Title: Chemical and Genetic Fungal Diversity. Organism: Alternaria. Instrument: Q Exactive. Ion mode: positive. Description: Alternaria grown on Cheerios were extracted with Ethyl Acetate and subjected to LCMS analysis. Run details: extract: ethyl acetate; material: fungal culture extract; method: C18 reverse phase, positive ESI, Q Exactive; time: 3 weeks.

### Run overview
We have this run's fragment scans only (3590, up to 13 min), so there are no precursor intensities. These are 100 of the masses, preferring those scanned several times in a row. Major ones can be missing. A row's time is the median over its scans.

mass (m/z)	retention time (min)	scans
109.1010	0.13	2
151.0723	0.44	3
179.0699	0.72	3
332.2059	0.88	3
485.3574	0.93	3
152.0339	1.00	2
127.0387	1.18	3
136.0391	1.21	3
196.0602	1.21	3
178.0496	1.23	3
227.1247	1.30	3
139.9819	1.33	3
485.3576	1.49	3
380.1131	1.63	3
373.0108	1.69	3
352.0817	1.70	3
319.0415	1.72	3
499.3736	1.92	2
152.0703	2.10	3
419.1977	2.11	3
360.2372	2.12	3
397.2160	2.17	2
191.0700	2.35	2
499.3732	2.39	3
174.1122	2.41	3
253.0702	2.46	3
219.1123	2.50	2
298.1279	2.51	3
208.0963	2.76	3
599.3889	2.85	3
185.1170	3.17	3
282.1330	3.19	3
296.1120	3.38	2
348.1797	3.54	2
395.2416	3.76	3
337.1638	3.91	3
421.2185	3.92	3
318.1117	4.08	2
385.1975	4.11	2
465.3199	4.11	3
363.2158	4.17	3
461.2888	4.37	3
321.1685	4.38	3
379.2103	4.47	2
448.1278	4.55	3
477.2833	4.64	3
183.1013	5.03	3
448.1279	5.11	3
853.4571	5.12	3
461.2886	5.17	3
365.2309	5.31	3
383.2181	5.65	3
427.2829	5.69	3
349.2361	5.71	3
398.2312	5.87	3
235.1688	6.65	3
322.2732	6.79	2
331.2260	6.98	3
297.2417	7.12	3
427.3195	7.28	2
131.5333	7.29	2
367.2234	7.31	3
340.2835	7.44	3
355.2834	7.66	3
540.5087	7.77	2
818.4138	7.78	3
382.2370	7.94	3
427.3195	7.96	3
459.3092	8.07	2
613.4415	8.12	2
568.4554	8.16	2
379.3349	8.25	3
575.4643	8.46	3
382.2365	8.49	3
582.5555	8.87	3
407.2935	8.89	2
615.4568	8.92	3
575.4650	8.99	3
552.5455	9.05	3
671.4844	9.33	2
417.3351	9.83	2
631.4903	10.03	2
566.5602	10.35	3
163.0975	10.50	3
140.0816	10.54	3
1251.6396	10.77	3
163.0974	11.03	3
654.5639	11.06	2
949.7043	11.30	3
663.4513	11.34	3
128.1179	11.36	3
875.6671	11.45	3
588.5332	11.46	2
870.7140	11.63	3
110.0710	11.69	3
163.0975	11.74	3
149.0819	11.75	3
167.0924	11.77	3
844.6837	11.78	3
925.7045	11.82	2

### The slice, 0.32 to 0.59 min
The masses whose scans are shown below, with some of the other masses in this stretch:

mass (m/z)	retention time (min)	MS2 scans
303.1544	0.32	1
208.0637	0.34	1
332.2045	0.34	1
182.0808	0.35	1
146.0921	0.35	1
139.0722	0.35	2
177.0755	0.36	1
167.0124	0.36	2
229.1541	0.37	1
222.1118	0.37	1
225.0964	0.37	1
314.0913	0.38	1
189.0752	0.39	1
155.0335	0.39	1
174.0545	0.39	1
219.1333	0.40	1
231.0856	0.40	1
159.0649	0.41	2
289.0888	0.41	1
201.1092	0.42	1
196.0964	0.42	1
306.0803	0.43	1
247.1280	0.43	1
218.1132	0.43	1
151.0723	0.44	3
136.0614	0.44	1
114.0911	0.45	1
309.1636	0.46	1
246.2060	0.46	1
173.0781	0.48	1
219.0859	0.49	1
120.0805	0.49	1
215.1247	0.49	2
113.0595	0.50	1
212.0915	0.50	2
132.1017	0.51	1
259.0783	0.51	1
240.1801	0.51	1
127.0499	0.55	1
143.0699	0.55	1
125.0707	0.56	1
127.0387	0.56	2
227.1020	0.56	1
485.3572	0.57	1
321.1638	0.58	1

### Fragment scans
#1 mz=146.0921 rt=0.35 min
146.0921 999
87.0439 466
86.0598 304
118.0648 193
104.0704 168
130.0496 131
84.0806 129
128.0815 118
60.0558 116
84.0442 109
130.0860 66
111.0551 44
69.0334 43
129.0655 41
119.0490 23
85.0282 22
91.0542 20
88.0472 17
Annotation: [M+H]+ of C5H11N3O2; best candidate, uncertain: 4-guanidinobutanoic acid, NC(N)=NCCCC(=O)O.
Candidates for C5H11N3O2 [M+H]+, with the chance of each:
4-guanidinobutanoic acid, NC(N)=NCCCC(=O)O, p=0.56
4-(hydrazinylmethylideneamino)butanoic acid, NN=CNCCCC(=O)O, p=0.07
not listed, p=0.37
Peaks:
69.0334 C4H5O+ (loss of CH7N3O)
84.0442 C4H6NO+ (loss of CH6N2O)
85.0282 C4H5O2+ (loss of CH7N3)
86.0598 C4H8NO+ (loss of CH4N2O)
87.0439 C4H7O2+ (loss of CH5N3)
104.0704 C4H10NO2+ (loss of CH2N2)
111.0551 C5H7N2O+ (loss of H2O + NH3)
128.0815 C5H10N3O+ (loss of H2O)
129.0655 C5H9N2O2+ (loss of NH3)
146.0921 precursor

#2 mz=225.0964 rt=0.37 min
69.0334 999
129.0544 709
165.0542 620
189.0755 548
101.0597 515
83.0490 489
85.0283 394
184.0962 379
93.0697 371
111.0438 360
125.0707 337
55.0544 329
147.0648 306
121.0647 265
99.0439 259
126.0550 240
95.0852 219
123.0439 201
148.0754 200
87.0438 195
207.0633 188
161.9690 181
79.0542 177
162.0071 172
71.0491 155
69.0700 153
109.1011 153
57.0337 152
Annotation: Ion C8H17O7+, likely [M+H]+ of C8H16O7; structure open.
Peaks:
55.0544 C4H7+ (loss of C4H10O7)
57.0337 C3H5O+ (loss of C5H12O6)
69.0334 C4H5O+
69.0700 C5H9+ (loss of C3H8O7)
71.0491 C4H7O+ (loss of C4H10O6)
79.0542 C6H7+
83.0490 C5H7O+
85.0283 C4H5O2+
87.0438 C4H7O2+ (loss of C4H10O5)
93.0697 C7H9+
95.0852 C7H11+
99.0439 C5H7O2+
101.0597 C5H9O2+ (loss of C3H8O5)
111.0438 C6H7O2+
123.0439 C7H7O2+
129.0544 C6H9O3+
147.0648 C6H11O4+ (loss of C2H6O3)
189.0755 C8H13O5+ (loss of 2 H2O)

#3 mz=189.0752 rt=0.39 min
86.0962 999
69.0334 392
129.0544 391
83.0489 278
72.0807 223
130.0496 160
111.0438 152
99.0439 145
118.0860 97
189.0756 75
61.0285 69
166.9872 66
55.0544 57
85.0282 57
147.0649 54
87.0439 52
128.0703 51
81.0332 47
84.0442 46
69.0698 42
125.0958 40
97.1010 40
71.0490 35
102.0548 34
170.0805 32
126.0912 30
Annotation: Elutes with scan 2, and the two masses fit one molecule, C8H16O7, as [M+H]+ there and [M+H-2H2O]+ here. Going by this scan only: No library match. No formula scored well. Precursor loses C2H4O2 to 129.0544. Small ions: 147.0649 C6H11O4+, 130.0496 C5H8NO3+, 129.0544 C6H9O3+, 128.0703 C6H10NO2+, 111.0438 C6H7O2+, 99.0439 C5H7O2+, 87.0439 C4H7O2+, 85.0282 C4H5O2+, 83.0489 C5H7O+, 69.0334 C4H5O+, 61.0285 C2H5O2+, 55.0544 C4H7+.

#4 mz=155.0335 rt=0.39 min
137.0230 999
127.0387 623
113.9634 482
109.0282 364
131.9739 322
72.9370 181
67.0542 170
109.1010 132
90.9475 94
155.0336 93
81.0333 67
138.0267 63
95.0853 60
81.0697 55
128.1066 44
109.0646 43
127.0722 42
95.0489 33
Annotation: Ion C7H7O4+, likely [M+H]+ of C7H6O4; structure open.
Peaks:
67.0542 C5H7+ (loss of C2O4)
81.0333 C5H5O+ (loss of C2H2O3)
109.0282 C6H5O2+ (loss of CH2O2)
127.0387 C6H7O3+ (loss of CO)
137.0230 C7H5O3+ (loss of H2O)
155.0336 precursor

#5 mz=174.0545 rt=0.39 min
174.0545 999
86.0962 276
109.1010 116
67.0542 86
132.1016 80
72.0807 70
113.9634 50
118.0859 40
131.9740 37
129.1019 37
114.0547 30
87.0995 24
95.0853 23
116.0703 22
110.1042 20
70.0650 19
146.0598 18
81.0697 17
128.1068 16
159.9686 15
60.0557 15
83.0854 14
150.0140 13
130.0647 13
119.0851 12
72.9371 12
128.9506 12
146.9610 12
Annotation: Ion formula probably C10H8NO2+. This scan alone may not settle the call.

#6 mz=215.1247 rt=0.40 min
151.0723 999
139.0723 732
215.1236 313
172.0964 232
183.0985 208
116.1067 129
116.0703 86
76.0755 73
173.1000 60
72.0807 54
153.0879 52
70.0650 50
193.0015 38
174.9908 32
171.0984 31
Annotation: [M+H]+ of C7H14N6O2; best candidate, uncertain: 2-N,4-N-bis(methoxymethyl)-1,3,5-triazine-2,4,6-triamine, COCNc1nc(N)nc(NCOC)n1.
Candidates for C7H14N6O2 [M+H]+, with the chance of each:
2-N,4-N-bis(methoxymethyl)-1,3,5-triazine-2,4,6-triamine, COCNc1nc(N)nc(NCOC)n1, p=0.67
2-N,2-N-bis(methoxymethyl)-1,3,5-triazine-2,4,6-triamine, COCN(COC)c1nc(N)nc(N)n1, p=0.10
not listed, p=0.23
Peaks:
70.0650 C4H8N+ (loss of C3H7N5O2)
72.0807 C4H10N+ (loss of C3H5N5O2)
76.0755 C3H10NO+ (loss of C4H5N5O)
183.0985 C6H11N6O+ (loss of CH4O)
215.1236 precursor

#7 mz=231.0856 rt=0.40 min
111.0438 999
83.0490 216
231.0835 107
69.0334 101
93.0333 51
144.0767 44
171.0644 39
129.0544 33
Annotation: Ion C10H15O6+, likely [M+H]+ of C10H14O6; structure open.
Candidates for C10H14O6 [M+H]+, with the chance of each:
CC(=O)OC1COC2C(OC(C)=O)COC12, p=0.26
CC(=O)OCC1OC(O)C=CC1OC(C)=O, p=0.07
CC(=O)OC1CC2OCC(O2)C1OC(C)=O, p=0.07
CC(=O)OC1CC(OC(C)=O)C2OCC1O2, p=0.06
CC(=O)OC1COC2COC1C2OC(C)=O, p=0.03
not listed, p=0.51
Peaks:
69.0334 C4H5O+ (loss of C6H10O5)
83.0490 C5H7O+ (loss of C5H8O5)
93.0333 C6H5O+ (loss of C4H10O5)
111.0438 C6H7O2+ (loss of C4H8O4)
231.0835 precursor

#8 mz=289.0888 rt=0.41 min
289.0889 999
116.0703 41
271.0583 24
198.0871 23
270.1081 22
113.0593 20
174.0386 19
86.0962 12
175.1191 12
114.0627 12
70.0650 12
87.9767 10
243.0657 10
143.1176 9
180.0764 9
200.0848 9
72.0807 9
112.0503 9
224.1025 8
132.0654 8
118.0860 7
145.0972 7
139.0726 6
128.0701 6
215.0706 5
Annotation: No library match. No formula scored well. Small ions: 132.0654 C5H10NO3+, 128.0701 C6H10NO2+, 118.0860 C5H12NO2+, 116.0703 C5H10NO2+, 113.0593 C6H9O2+, 112.0503 C4H6N3O+, 86.0962 C5H12N+, 72.0807 C4H10N+, 70.0650 C4H8N+.

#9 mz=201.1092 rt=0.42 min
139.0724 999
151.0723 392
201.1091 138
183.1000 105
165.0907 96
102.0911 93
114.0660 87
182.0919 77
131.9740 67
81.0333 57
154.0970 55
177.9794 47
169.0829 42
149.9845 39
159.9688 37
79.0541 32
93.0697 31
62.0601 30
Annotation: Ion C6H13N6O2+, likely [M+H]+ of C6H12N6O2; structure open.
Candidates for C6H12N6O2 [M+H]+, with the chance of each:
COCNc1nc(N)nc(NCO)n1, p=0.24
not listed, p=0.76
Peaks:
114.0660 C4H8N3O+ (loss of C2H5N3O)
201.1091 precursor

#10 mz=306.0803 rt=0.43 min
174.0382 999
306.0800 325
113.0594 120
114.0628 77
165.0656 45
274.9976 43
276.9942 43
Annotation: Likely Guanosine, Nc1nc2c(ncn2C2OC(CO)C(O)C2O)c(=O)[nH]1 or a close isomer (C10H13N5O5, [M+Na]+).
Candidates for C10H13N5O5 [M+Na]+, with the chance of each:
Guanosine, Nc1nc2c(ncn2C2OC(CO)C(O)C2O)c(=O)[nH]1, p=0.38
not listed, p=0.62
Peaks:
113.0594 C6H9O2+ (loss of C4H4N5NaO3)
165.0656 C8H9N2O2+ (loss of C2H4N3NaO3)
174.0382 C5H5N5NaO+ (loss of C5H8O4)
306.0800 precursor

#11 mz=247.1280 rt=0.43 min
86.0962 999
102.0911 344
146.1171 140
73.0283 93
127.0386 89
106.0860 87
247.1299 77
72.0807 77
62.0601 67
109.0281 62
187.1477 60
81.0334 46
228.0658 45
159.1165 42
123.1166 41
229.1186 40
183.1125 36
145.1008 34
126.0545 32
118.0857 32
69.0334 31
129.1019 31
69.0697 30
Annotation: Ion C10H19N2O5+, likely [M+H]+ of C10H18N2O5; structure open.
Candidates for C10H18N2O5 [M+H]+, with the chance of each:
Asp-Ile, CCC(C)C(NC(=O)C(N)CC(=O)O)C(=O)O, p=0.05
Ile-Asp, CCC(C)C(N)C(=O)NC(CC(=O)O)C(=O)O, p=0.05
not listed, p=0.90
Peaks:
62.0601 C2H8NO+ (loss of C8H11NO4)
72.0807 C4H10N+ (loss of C6H9NO5)
73.0283 C3H5O2+ (loss of C7H14N2O3)
81.0334 C5H5O+ (loss of C5H14N2O4)
86.0962 C5H12N+ (loss of C5H7NO5)
102.0911 C5H12NO+ (loss of C5H7NO4)
106.0860 C4H12NO2+ (loss of C6H7NO3)
109.0281 C6H5O2+
123.1166 C9H15+ (loss of CH4N2O5)
127.0386 C6H7O3+ (loss of C4H12N2O2)
146.1171 C7H16NO2+ (loss of C3H3NO3)
229.1186 C10H17N2O4+ (loss of H2O)
247.1299 precursor

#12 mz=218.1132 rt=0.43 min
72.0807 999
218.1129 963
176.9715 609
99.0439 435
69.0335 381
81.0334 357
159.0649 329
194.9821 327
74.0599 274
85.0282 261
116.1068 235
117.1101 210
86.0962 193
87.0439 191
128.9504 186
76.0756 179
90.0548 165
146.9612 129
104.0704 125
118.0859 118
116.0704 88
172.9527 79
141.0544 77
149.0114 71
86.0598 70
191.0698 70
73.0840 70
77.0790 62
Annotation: Ion C8H16N3O4+, likely [M+H]+ of C8H15N3O4; structure open. This scan alone may not settle the call.
Candidates for C8H15N3O4 [M+H]+, with the chance of each:
Acetylcitrulline, CC(=O)NC(CCCNC(N)=O)C(=O)O, p=0.12
not listed, p=0.88
Peaks:
69.0335 C4H5O+ (loss of C4H11N3O3)
72.0807 C4H10N+ (loss of C4H6N2O4)
74.0599 C3H8NO+ (loss of C5H8N2O3)
76.0756 C3H10NO+ (loss of C5H6N2O3)
81.0334 C5H5O+ (loss of C3H11N3O3)
85.0282 C4H5O2+ (loss of C4H11N3O2)
86.0598 C4H8NO+ (loss of C4H8N2O3)
86.0962 C5H12N+ (loss of C3H4N2O4)
87.0439 C4H7O2+ (loss of C4H9N3O2)
90.0548 C3H8NO2+ (loss of C5H8N2O2)
99.0439 C5H7O2+ (loss of C3H9N3O2)
104.0704 C4H10NO2+ (loss of C4H6N2O2)
116.0704 C5H10NO2+ (loss of C3H6N2O2)
116.1068 C6H14NO+ (loss of C2H2N2O3)
118.0859 C5H12NO2+ (loss of C3H4N2O2)
141.0544 C7H9O3+ (loss of CH7N3O)
159.0649 C7H11O4+ (loss of CH5N3)
218.1129 precursor

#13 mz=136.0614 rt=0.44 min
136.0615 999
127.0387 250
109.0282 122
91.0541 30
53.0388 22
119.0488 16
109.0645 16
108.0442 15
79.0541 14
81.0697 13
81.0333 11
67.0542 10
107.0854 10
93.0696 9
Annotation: Ion formula probably C5H6N5+.

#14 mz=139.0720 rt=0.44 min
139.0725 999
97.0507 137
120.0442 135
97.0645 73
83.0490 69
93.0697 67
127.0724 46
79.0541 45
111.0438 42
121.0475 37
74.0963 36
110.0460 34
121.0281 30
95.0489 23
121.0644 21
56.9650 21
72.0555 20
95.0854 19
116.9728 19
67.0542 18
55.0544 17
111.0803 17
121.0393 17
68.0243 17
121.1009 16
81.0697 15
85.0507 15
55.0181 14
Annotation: Composition C4H7N6+; not identified further. This scan alone may not settle the call.

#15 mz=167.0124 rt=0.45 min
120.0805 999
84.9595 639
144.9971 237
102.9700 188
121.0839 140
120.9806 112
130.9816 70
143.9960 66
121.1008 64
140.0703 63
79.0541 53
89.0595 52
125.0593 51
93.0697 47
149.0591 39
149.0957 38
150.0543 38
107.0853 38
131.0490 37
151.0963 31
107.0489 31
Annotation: Reads as calcium adduct ion (CaC5H7N2O2+). This scan alone may not settle the call.

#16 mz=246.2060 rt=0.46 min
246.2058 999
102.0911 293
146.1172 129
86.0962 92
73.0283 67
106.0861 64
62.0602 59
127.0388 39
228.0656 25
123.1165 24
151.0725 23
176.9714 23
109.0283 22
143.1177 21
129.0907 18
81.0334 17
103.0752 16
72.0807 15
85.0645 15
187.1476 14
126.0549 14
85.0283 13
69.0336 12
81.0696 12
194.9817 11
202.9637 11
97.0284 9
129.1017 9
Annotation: Ion formula probably C13H28NO3+.
Candidates for C13H27NO3 [M+H]+, with the chance of each:
CC1(C)CC(O)CC(C)(C)N1CCOCCO (in silico), p=0.07
CC(C)(O)CON1C(C)(C)CC(O)CC1(C)C, p=0.04
not listed, p=0.89
Peaks:
62.0602 C2H8NO+ (loss of C11H20O2)
69.0336 C4H5O+
72.0807 C4H10N+ (loss of C9H18O3)
73.0283 C3H5O2+ (loss of C10H23NO)
81.0334 C5H5O+
85.0283 C4H5O2+
85.0645 C5H9O+ (loss of C8H19NO2)
86.0962 C5H12N+ (loss of C8H16O3)
102.0911 C5H12NO+ (loss of C8H16O2)
103.0752 C5H11O2+ (loss of C8H17NO)
106.0861 C4H12NO2+ (loss of C9H16O)
123.1165 C9H15+
129.0907 C7H13O2+ (loss of C6H15NO)
146.1172 C7H16NO2+ (loss of C6H12O)
246.2058 precursor

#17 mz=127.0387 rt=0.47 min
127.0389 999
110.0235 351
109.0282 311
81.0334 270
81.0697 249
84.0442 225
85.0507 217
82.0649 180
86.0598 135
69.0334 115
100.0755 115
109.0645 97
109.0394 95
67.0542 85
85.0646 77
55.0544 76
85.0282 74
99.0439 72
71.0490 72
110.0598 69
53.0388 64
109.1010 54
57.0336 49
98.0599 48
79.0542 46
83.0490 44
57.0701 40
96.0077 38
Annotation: Composition C6H7O3+; not identified further.

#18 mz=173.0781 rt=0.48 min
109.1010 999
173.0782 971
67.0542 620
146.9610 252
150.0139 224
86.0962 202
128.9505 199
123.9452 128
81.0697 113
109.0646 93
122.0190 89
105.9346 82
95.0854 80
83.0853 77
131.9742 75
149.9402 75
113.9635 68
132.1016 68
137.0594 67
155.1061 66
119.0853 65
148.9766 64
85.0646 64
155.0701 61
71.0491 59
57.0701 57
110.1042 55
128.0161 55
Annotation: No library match. No formula scored well. Small ions: 57.0701 C4H9+.

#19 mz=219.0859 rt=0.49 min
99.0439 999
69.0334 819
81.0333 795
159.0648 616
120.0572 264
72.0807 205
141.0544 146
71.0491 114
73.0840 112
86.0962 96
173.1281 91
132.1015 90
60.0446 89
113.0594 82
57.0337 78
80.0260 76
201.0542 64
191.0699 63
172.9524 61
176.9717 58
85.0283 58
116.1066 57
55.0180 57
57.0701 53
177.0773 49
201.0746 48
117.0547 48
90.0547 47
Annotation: Ion C9H15O6+, likely [M+H]+ of C9H14O6; structure open.
Peaks:
55.0180 C3H3O+ (loss of C6H12O5)
57.0337 C3H5O+ (loss of C6H10O5)
57.0701 C4H9+ (loss of C5H6O6)
69.0334 C4H5O+ (loss of C5H10O5)
71.0491 C4H7O+ (loss of C5H8O5)
81.0333 C5H5O+ (loss of C4H10O5)
85.0283 C4H5O2+ (loss of C5H10O4)
99.0439 C5H7O2+ (loss of C4H8O4)
113.0594 C6H9O2+ (loss of C3H6O4)
117.0547 C5H9O3+ (loss of C4H6O3)
120.0572 C8H8O+•
141.0544 C7H9O3+ (loss of C2H6O3)
159.0648 C7H11O4+ (loss of C2H4O2)
201.0746 C9H13O5+ (loss of H2O)

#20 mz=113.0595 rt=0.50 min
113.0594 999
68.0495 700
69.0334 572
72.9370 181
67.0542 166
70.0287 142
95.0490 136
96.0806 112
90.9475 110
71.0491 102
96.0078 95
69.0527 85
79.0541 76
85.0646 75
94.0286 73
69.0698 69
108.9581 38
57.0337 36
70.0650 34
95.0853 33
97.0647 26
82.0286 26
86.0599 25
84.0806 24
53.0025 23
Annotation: Composition C6H9O2+; not identified further.

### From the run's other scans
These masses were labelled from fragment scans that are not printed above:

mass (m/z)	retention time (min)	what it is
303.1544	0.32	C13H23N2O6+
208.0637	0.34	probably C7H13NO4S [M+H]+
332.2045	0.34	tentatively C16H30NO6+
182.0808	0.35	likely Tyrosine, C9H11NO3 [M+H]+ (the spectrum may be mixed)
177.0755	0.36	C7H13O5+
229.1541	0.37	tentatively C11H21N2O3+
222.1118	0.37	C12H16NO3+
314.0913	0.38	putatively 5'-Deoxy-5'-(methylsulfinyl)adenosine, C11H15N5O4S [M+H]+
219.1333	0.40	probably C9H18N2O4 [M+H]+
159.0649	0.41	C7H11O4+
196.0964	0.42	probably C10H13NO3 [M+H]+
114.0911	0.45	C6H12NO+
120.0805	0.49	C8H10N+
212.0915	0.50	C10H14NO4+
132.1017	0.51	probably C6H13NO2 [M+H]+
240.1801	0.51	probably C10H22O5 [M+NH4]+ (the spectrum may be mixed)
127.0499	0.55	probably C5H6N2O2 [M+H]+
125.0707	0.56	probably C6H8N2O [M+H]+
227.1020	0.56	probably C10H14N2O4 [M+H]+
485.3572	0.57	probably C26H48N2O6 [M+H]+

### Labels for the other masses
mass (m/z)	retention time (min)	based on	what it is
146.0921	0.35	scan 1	tentatively 4-guanidinobutanoic acid, C5H11N3O2 [M+H]+
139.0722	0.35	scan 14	probably C4H7N6+
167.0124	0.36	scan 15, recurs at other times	probably a calcium adduct ion (perhaps background, or a peak's tail)
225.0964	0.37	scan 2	probably C8H16O7 [M+H]+
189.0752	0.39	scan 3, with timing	probably [M+H-2H2O]+ of the molecule that gives 225.0964 (C8H16O7)
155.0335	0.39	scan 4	probably C7H6O4 [M+H]+
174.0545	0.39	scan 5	tentatively C10H8NO2+
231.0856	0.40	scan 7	probably C10H14O6 [M+H]+
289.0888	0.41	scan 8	unlabelled
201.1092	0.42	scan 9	probably C6H12N6O2 [M+H]+
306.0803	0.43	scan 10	likely Guanosine or an isomer, C10H13N5O5 [M+Na]+
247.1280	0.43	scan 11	probably C10H18N2O5 [M+H]+
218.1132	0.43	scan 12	probably C8H15N3O4 [M+H]+
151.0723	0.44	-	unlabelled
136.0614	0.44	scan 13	tentatively C5H6N5+
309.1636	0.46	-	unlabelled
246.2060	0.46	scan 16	tentatively C13H28NO3+
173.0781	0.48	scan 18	unlabelled
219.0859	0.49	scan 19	probably C9H14O6 [M+H]+
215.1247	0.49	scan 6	tentatively 2-N,4-N-bis(methoxymethyl)-1,3,5-triazine-2,4,6-triamine, C7H14N6O2 [M+H]+, usually a lab contaminant
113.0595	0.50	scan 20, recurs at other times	probably C6H9O2+ (perhaps background, or a peak's tail)
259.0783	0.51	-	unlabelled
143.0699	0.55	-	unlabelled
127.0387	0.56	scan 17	probably C6H7O3+
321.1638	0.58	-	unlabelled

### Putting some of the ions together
- At 0.37 min, 2 masses probably come from one molecule, C8H16O7: 225.0964 [M+H]+ and 189.0752 [M+H-2H2O]+.